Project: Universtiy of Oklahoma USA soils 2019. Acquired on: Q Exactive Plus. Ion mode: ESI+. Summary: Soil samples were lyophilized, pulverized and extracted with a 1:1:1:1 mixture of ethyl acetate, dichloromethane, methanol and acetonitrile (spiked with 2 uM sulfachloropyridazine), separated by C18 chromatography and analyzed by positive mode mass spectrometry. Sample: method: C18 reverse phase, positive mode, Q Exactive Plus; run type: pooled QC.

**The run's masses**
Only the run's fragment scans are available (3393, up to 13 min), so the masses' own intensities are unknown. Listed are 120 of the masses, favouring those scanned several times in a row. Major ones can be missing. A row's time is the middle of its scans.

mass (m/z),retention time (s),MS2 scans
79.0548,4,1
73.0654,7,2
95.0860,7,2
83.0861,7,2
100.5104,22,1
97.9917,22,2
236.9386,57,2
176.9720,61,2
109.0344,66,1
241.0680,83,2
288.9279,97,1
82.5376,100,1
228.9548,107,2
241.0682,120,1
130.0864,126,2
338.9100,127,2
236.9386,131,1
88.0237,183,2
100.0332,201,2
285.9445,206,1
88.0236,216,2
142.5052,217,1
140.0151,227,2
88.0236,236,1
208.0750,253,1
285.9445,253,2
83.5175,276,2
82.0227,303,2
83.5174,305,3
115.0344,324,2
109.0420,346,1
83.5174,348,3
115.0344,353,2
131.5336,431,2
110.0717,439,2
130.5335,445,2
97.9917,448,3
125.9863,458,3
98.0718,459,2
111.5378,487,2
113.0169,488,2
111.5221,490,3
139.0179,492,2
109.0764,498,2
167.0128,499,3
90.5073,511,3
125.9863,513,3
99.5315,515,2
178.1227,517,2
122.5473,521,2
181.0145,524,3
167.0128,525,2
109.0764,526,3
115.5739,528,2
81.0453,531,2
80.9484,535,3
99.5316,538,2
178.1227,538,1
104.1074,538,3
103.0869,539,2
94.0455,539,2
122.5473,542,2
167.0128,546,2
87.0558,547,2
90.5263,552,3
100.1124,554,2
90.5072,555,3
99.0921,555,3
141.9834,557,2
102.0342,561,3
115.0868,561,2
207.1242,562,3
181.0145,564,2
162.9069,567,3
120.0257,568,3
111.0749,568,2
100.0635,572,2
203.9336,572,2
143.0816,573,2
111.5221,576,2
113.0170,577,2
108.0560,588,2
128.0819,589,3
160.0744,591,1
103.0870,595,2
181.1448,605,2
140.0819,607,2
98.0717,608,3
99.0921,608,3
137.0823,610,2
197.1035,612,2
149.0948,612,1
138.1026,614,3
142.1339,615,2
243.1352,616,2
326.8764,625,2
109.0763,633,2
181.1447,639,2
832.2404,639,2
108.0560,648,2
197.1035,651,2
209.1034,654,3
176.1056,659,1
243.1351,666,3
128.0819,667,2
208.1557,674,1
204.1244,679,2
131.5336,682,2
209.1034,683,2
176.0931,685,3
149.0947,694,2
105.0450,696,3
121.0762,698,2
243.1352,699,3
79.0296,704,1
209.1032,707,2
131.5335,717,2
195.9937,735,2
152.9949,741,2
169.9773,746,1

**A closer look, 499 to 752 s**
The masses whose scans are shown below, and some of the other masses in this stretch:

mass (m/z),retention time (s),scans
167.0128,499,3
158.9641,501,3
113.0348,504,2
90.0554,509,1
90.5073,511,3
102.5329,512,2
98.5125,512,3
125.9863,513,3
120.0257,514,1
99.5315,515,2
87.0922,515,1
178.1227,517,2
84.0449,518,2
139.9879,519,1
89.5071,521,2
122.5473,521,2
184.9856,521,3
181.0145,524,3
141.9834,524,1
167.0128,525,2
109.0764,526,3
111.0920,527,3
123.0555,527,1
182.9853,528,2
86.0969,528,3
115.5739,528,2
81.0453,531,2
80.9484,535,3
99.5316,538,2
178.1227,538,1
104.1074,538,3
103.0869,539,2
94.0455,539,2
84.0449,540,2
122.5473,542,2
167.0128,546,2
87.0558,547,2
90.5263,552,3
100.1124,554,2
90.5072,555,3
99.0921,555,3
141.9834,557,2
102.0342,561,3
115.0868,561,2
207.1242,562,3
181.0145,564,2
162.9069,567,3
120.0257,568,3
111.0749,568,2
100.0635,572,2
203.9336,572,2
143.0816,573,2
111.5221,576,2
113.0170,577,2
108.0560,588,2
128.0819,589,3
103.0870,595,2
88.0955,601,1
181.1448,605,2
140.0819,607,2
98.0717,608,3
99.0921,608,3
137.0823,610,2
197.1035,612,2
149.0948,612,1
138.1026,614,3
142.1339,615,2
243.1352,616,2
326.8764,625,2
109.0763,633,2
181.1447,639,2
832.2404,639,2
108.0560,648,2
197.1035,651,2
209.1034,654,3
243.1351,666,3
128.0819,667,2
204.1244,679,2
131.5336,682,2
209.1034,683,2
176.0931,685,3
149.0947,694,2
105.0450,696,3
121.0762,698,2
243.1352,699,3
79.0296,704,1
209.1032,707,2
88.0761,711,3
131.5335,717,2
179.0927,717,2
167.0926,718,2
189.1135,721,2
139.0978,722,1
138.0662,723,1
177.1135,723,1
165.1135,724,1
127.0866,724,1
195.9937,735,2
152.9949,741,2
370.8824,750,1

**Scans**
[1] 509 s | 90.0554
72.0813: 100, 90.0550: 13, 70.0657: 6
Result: Composition C3H8NO2+; not identified further. Much of the strong signal is not assigned to this ion.

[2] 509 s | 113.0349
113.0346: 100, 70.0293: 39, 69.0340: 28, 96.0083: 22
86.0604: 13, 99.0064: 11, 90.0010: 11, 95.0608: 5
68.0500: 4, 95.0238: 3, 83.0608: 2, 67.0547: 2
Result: Tentatively Uracil, O=c1cc[nH]c(=O)[nH]1 (C4H4N2O2, [M+H]+).

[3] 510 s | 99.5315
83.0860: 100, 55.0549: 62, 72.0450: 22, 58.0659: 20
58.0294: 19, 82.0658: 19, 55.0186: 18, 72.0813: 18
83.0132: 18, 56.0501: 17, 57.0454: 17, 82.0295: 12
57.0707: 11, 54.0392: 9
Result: Not annotated.

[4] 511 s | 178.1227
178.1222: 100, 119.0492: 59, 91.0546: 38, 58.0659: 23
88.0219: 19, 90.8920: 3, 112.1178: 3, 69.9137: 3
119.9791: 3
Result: Tentatively trimethyl(phenacyl)azanium, C[N+](C)(C)CC(=O)c1ccccc1 (C11H16NO, [M]+).
Ranked candidates for C11H16NO [M]+: trimethyl(phenacyl)azanium, C[N+](C)(C)CC(=O)c1ccccc1 0.51; none of these 0.49
Peaks: 58.0659 C3H8N+; 91.0546 C7H7+ (C4H9NO lost); 119.0492 C8H7O+ (C3H9N lost); 178.1222 C11H16NO+ (precursor)

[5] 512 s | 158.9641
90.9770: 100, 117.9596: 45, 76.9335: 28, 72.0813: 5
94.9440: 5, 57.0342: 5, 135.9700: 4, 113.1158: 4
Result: Reads as salt cluster ion.

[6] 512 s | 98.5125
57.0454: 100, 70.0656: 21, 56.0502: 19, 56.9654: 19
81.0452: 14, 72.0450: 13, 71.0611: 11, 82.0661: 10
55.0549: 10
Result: Not annotated.

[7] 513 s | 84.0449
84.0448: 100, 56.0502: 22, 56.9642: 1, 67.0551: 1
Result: Ion C4H6NO+, likely [M+H]+ of C4H5NO; structure open.
Peaks: 56.0502 C3H6N+ (CO lost); 84.0448 C4H6NO+ (precursor)

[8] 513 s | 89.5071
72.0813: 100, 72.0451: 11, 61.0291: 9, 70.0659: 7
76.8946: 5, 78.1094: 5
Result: Unknown.

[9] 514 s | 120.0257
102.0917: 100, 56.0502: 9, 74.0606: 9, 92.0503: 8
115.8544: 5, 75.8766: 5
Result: Unknown.

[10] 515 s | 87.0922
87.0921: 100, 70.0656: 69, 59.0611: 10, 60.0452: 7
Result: Tentatively Piperazine, C1CNCCN1 (C4H10N2, [M+H]+).
Ranked candidates for C4H10N2 [M+H]+: Piperazine, C1CNCCN1 0.69; pyrrolidin-3-amine, NC1CCNC1 0.04; none of these 0.27
Peaks: 59.0611 C2H7N2+ (C2H4 lost); 70.0656 C4H8N+ (NH3 lost); 87.0921 C4H11N2+ (precursor)

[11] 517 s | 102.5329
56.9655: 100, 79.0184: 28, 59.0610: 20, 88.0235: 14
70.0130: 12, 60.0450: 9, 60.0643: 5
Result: Unassigned.

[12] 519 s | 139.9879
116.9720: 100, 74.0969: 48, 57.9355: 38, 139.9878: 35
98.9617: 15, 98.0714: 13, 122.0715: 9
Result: Likely nickel adduct ion: NiC4H6N2+.

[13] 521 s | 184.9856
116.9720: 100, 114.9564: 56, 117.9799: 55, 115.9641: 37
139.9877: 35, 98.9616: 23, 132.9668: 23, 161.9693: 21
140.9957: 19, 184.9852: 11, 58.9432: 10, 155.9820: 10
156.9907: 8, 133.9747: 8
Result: Reads as inorganic or metal-containing ion.

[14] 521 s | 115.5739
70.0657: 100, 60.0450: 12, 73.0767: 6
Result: Unknown.

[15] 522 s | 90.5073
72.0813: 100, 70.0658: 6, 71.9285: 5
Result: No confident match or formula.

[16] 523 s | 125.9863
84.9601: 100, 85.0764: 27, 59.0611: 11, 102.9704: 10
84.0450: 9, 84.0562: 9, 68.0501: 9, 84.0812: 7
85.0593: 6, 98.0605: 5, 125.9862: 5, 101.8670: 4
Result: Reads as inorganic or metal-containing ion. A better scan would help confirm this.

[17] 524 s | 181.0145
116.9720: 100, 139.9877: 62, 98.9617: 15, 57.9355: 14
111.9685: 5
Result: Reads as inorganic or metal-containing ion.

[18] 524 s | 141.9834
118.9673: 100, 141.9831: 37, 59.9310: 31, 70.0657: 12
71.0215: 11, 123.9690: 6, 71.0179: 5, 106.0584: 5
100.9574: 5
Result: Reads as inorganic or metal-containing ion. A better scan would help confirm this.

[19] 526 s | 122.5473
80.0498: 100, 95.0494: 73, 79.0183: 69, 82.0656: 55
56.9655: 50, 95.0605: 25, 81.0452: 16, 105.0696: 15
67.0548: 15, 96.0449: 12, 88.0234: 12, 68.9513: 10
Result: Not annotated.

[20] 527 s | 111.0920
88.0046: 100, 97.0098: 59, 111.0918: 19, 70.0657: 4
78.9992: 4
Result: Composition C6H11N2+; not identified further. A better scan would help confirm this. Much of the strong signal is not assigned to this ion.

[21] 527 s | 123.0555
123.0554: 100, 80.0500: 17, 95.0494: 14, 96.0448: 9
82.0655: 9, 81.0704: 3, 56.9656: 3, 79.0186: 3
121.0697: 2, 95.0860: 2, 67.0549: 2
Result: Tentatively Nicotinamide, NC(=O)c1cccnc1 or a related isomer (C6H6N2O, [M+H]+).

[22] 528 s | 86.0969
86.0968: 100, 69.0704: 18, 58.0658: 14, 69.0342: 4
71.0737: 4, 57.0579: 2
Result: Ion C5H12N+, likely [M+H]+ of C5H11N; structure open.
Ranked candidates for C5H11N [M+H]+: Piperidine, C1CCNCC1 0.20; 3-methylbutan-1-imine, CC(C)CC=N 0.10; 2-methylbutan-1-imine, CCC(C)C=N 0.04; none of these 0.66
Peaks: 58.0658 C3H8N+ (C2H4 lost); 69.0704 C5H9+ (NH3 lost); 86.0968 C5H12N+ (precursor)

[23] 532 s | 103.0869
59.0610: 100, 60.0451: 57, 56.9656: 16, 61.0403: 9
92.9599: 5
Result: Ion C4H11N2O+, likely [M+H]+ of C4H10N2O; structure open.
Ranked candidates for C4H10N2O [M+H]+: 2,5-dimethyl-1,3,4-oxadiazolidine, CC1NNC(C)O1 0.07; N',N'-dimethylacetohydrazide, CC(=O)NN(C)C 0.04; none of these 0.89
Peaks: 59.0610 C2H7N2+ (C2H4O lost); 60.0451 C2H6NO+ (C2H5N lost)

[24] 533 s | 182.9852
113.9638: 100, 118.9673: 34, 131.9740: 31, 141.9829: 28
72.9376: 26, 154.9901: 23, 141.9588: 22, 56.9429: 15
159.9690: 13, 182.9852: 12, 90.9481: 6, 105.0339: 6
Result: Reads as inorganic or metal-containing ion.

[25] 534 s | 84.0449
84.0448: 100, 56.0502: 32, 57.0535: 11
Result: Tentative composition C4H6NO+. A better scan would help confirm this.
Peaks: 56.0502 C3H6N+ (CO lost); 84.0448 C4H6NO+ (precursor)

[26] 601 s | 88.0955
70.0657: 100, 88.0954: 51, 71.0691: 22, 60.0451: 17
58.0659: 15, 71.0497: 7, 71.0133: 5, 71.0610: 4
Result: Unassigned.

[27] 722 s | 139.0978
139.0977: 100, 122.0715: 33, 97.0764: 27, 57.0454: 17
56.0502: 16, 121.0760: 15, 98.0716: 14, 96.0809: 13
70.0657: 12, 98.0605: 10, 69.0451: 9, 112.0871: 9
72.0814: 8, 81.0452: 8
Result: Composition C6H11N4+; not identified further.
Peaks: 56.0502 C3H6N+ (C3H5N3 lost); 57.0454 C2H5N2+ (C4H6N2 lost); 69.0451 C3H5N2+ (C3H6N2 lost); 70.0657 C4H8N+ (C2H3N3 lost); 72.0814 C4H10N+ (C2HN3 lost); 81.0452 C4H5N2+ (C2H6N2 lost); 97.0764 C5H9N2+ (CH2N2 lost); 98.0716 C4H8N3+ (C2H3N lost); 112.0871 C5H10N3+ (HCN lost); 122.0715 C6H8N3+ (NH3 lost); 139.0977 C6H11N4+ (precursor)

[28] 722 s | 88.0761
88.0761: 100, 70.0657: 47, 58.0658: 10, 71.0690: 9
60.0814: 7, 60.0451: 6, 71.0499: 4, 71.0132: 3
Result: Composition C4H10NO+; not identified further.
Peaks: 58.0658 C3H8N+ (CH2O lost); 60.0451 C2H6NO+ (C2H4 lost); 60.0814 C3H10N+ (CO lost); 70.0657 C4H8N+ (H2O lost); 71.0499 C4H7O+ (NH3 lost); 88.0761 C4H10NO+ (precursor)

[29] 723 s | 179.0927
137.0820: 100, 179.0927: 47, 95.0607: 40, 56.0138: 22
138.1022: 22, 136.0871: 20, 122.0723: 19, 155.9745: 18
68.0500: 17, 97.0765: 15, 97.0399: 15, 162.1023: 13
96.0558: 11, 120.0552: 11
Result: Composition C8H11N4O+; not identified further.
Peaks: 56.0138 C2H2NO+; 68.0500 C4H6N+; 95.0607 C5H7N2+ (C3H4N2O lost); 96.0558 C4H6N3+ (C4H5NO lost); 97.0399 C4H5N2O+ (C4H6N2 lost); 97.0765 C5H9N2+ (C3H2N2O lost); 120.0552 C6H6N3+ (C2H5NO lost); 122.0723 C6H8N3+ (C2H3NO lost); 136.0871 C7H10N3+ (HNCO lost); 137.0820 C6H9N4+ (C2H2O lost); 179.0927 C8H11N4O+ (precursor)

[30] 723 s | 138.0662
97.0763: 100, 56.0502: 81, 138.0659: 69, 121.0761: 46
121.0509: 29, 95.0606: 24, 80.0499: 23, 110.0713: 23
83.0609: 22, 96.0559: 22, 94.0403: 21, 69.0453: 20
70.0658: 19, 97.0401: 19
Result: Composition C6H8N3O+; not identified further.
Peaks: 56.0502 C3H6N+ (C3H2N2O lost); 69.0453 C3H5N2+ (C3H3NO lost); 70.0658 C4H8N+ (C2N2O lost); 80.0499 C5H6N+ (CH2N2O lost); 83.0609 C4H7N2+ (C2HNO lost); 94.0403 C4H4N3+ (C2H4O lost); 95.0606 C5H7N2+ (HNCO lost); 96.0559 C4H6N3+ (C2H2O lost); 97.0401 C4H5N2O+ (C2H3N lost); 110.0713 C5H8N3+ (CO lost); 138.0659 C6H8N3O+ (precursor)

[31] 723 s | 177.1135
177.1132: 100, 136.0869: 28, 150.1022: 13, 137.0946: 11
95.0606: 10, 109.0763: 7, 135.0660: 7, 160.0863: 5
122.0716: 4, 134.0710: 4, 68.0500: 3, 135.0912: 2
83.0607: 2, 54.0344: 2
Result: Composition C9H13N4+; not identified further.
Peaks: 54.0344 C3H4N+; 68.0500 C4H6N+; 83.0607 C4H7N2+ (C5H6N2 lost); 95.0606 C5H7N2+ (C4H6N2 lost); 109.0763 C6H9N2+ (C3H4N2 lost); 122.0716 C6H8N3+ (C3H5N lost); 134.0710 C7H8N3+ (C2H5N lost); 135.0660 C6H7N4+ (C3H6 lost); 135.0912 C8H11N2+ (CH2N2 lost); 136.0869 C7H10N3+ (C2H3N lost); 137.0946 C7H11N3+•; 150.1022 C8H12N3+ (HCN lost); 177.1132 C9H13N4+ (precursor)

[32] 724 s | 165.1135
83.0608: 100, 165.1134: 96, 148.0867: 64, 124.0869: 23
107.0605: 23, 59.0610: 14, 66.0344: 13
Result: Composition C8H13N4+; not identified further.
Peaks: 59.0610 C2H7N2+; 66.0344 C4H4N+ (C4H9N3 lost); 83.0608 C4H7N2+ (C4H6N2 lost); 107.0605 C6H7N2+ (C2H6N2 lost); 124.0869 C6H10N3+ (C2H3N lost); 148.0867 C8H10N3+ (NH3 lost); 165.1134 C8H13N4+ (precursor)

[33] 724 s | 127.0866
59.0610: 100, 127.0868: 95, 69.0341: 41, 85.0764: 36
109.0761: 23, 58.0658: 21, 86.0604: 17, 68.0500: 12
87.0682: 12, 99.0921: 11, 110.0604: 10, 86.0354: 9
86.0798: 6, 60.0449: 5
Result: Ion C6H11N2O+, likely [M+H]+ of C6H10N2O; structure open.
Ranked candidates for C6H10N2O [M+H]+: CC=CC(=O)NC(C)=N (in silico) 0.08; 2,6-dimethyl-4,5-dihydropyrimidin-4-ol, CC1=NC(C)=NC(O)C1 0.06; 2-methyl-1,4,5,6-tetrahydro-1,3-diazepin-7-one, CC1=NCCCC(=O)N1 0.05; N-(methyliminomethyl)but-2-enamide, CC=CC(=O)NC=NC 0.05; none of these 0.76
Peaks: 58.0658 C3H8N+ (C3H3NO lost); 59.0610 C2H7N2+ (C4H4O lost); 60.0449 C2H6NO+ (C4H5N lost); 68.0500 C4H6N+ (C2H5NO lost); 69.0341 C4H5O+ (C2H6N2 lost); 85.0764 C4H9N2+ (C2H2O lost); 86.0604 C4H8NO+ (C2H3N lost); 99.0921 C5H11N2+ (CO lost); 109.0761 C6H9N2+ (H2O lost); 110.0604 C6H8NO+ (NH3 lost); 127.0868 C6H11N2O+ (precursor)

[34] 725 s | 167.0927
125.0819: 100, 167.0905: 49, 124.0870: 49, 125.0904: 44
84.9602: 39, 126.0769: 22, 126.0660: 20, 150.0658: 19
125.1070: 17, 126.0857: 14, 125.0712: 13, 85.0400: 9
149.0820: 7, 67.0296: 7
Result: Ion C7H11N4O+, likely [M+H]+ of C7H10N4O; structure open.
Ranked candidates for C7H10N4O [M+H]+: CC(=O)Nc1nc(C)nc(C)n1 (in silico) 0.09; N-(2-amino-6-methylpyrimidin-4-yl)acetamide, CC(=O)Nc1cc(C)nc(N)n1 0.07; none of these 0.84
Peaks: 67.0296 C3H3N2+; 85.0400 C3H5N2O+ (C4H6N2 lost); 124.0870 C6H10N3+ (HNCO lost); 125.0712 C6H9N2O+ (CH2N2 lost); 125.0819 C5H9N4+ (C2H2O lost); 126.0660 C5H8N3O+ (C2H3N lost); 149.0820 C7H9N4+ (H2O lost); 150.0658 C7H8N3O+ (NH3 lost)

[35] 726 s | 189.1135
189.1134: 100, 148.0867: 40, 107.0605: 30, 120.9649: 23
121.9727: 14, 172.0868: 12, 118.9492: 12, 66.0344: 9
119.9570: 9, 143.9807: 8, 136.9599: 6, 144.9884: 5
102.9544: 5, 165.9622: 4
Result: Composition C10H13N4+; not identified further.
Peaks: 66.0344 C4H4N+; 107.0605 C6H7N2+ (C4H6N2 lost); 148.0867 C8H10N3+ (C2H3N lost); 172.0868 C10H10N3+ (NH3 lost); 189.1134 C10H13N4+ (precursor)

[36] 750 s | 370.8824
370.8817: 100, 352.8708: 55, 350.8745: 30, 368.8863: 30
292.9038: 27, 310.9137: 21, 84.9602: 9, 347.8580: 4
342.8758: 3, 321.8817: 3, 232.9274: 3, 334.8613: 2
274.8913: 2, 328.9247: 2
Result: Reads as inorganic or metal-containing ion.

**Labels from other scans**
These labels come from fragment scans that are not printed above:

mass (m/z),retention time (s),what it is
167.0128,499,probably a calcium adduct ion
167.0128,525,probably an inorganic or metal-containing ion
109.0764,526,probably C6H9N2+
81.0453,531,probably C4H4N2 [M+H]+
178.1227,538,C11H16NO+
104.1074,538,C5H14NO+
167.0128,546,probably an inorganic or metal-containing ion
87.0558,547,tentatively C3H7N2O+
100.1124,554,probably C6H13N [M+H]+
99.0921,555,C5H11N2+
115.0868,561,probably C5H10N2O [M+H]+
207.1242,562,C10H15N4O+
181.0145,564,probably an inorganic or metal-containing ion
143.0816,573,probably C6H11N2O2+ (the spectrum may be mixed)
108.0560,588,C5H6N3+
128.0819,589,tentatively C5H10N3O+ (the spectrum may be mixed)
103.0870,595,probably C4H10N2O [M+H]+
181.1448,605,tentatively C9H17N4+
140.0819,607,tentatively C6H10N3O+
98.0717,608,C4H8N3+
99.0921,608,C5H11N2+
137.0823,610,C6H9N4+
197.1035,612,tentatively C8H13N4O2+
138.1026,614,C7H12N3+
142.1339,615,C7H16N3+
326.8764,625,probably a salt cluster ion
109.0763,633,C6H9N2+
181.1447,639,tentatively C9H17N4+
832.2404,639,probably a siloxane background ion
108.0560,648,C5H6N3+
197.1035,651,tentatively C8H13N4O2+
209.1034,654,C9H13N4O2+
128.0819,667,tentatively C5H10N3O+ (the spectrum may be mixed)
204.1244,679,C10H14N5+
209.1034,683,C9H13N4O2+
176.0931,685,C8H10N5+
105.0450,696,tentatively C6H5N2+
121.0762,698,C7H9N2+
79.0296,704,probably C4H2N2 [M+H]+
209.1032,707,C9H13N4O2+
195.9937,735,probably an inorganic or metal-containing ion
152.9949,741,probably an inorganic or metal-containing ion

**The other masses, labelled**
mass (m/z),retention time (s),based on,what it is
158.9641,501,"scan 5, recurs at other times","probably a salt cluster ion (perhaps background, or a peak's tail)"
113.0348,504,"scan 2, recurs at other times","tentatively Uracil, C4H4N2O2 [M+H]+ (perhaps background, or a peak's tail)"
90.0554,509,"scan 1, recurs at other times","probably C3H8NO2+ (the spectrum may be mixed) (perhaps background, or a peak's tail)"
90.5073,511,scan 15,unknown
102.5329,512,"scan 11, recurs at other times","unknown (perhaps background, or a peak's tail)"
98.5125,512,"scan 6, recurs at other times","unknown (perhaps background, or a peak's tail)"
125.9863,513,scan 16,probably an inorganic or metal-containing ion
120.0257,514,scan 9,unknown
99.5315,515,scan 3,unknown
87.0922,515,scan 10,"tentatively Piperazine, C4H10N2 [M+H]+"
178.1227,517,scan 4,"tentatively trimethyl(phenacyl)azanium, C11H16NO [M]+"
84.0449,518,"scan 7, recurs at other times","probably C4H5NO [M+H]+ (perhaps background, or a peak's tail)"
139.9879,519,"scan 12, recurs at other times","probably a nickel adduct ion (perhaps background, or a peak's tail)"
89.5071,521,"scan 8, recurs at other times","unknown (perhaps background, or a peak's tail)"
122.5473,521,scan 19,unknown
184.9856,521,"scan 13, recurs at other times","probably an inorganic or metal-containing ion (perhaps background, or a peak's tail)"
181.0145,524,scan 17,probably an inorganic or metal-containing ion
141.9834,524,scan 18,probably an inorganic or metal-containing ion
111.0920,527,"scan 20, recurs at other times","probably C6H11N2+ (the spectrum may be mixed) (perhaps background, or a peak's tail)"
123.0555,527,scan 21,"tentatively Nicotinamide or an isomer, C6H6N2O [M+H]+"
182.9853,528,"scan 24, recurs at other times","probably an inorganic or metal-containing ion (perhaps background, or a peak's tail)"
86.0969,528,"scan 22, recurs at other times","probably C5H11N [M+H]+ (perhaps background, or a peak's tail)"
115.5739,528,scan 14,unknown
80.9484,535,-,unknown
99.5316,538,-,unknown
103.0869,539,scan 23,probably C4H10N2O [M+H]+
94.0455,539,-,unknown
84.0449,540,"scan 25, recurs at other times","tentatively C4H6NO+ (perhaps background, or a peak's tail)"
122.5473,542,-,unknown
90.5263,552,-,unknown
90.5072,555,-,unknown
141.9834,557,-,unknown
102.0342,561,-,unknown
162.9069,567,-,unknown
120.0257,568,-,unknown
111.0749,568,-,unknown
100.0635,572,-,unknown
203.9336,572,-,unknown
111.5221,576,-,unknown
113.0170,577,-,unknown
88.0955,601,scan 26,unknown
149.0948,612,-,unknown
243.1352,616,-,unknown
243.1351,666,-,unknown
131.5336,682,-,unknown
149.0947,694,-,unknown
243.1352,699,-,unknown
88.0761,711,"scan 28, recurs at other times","C4H10NO+ (perhaps background, or a peak's tail)"
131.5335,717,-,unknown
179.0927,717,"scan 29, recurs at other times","C8H11N4O+ (perhaps background, or a peak's tail)"
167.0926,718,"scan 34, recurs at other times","probably C7H10N4O [M+H]+ (perhaps background, or a peak's tail)"
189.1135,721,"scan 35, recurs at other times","C10H13N4+ (perhaps background, or a peak's tail)"
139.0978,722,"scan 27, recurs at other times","C6H11N4+ (perhaps background, or a peak's tail)"
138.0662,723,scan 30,C6H8N3O+
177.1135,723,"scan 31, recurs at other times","C9H13N4+ (perhaps background, or a peak's tail)"
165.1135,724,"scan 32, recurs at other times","C8H13N4+ (perhaps background, or a peak's tail)"
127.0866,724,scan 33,probably C6H10N2O [M+H]+
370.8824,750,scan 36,probably an inorganic or metal-containing ion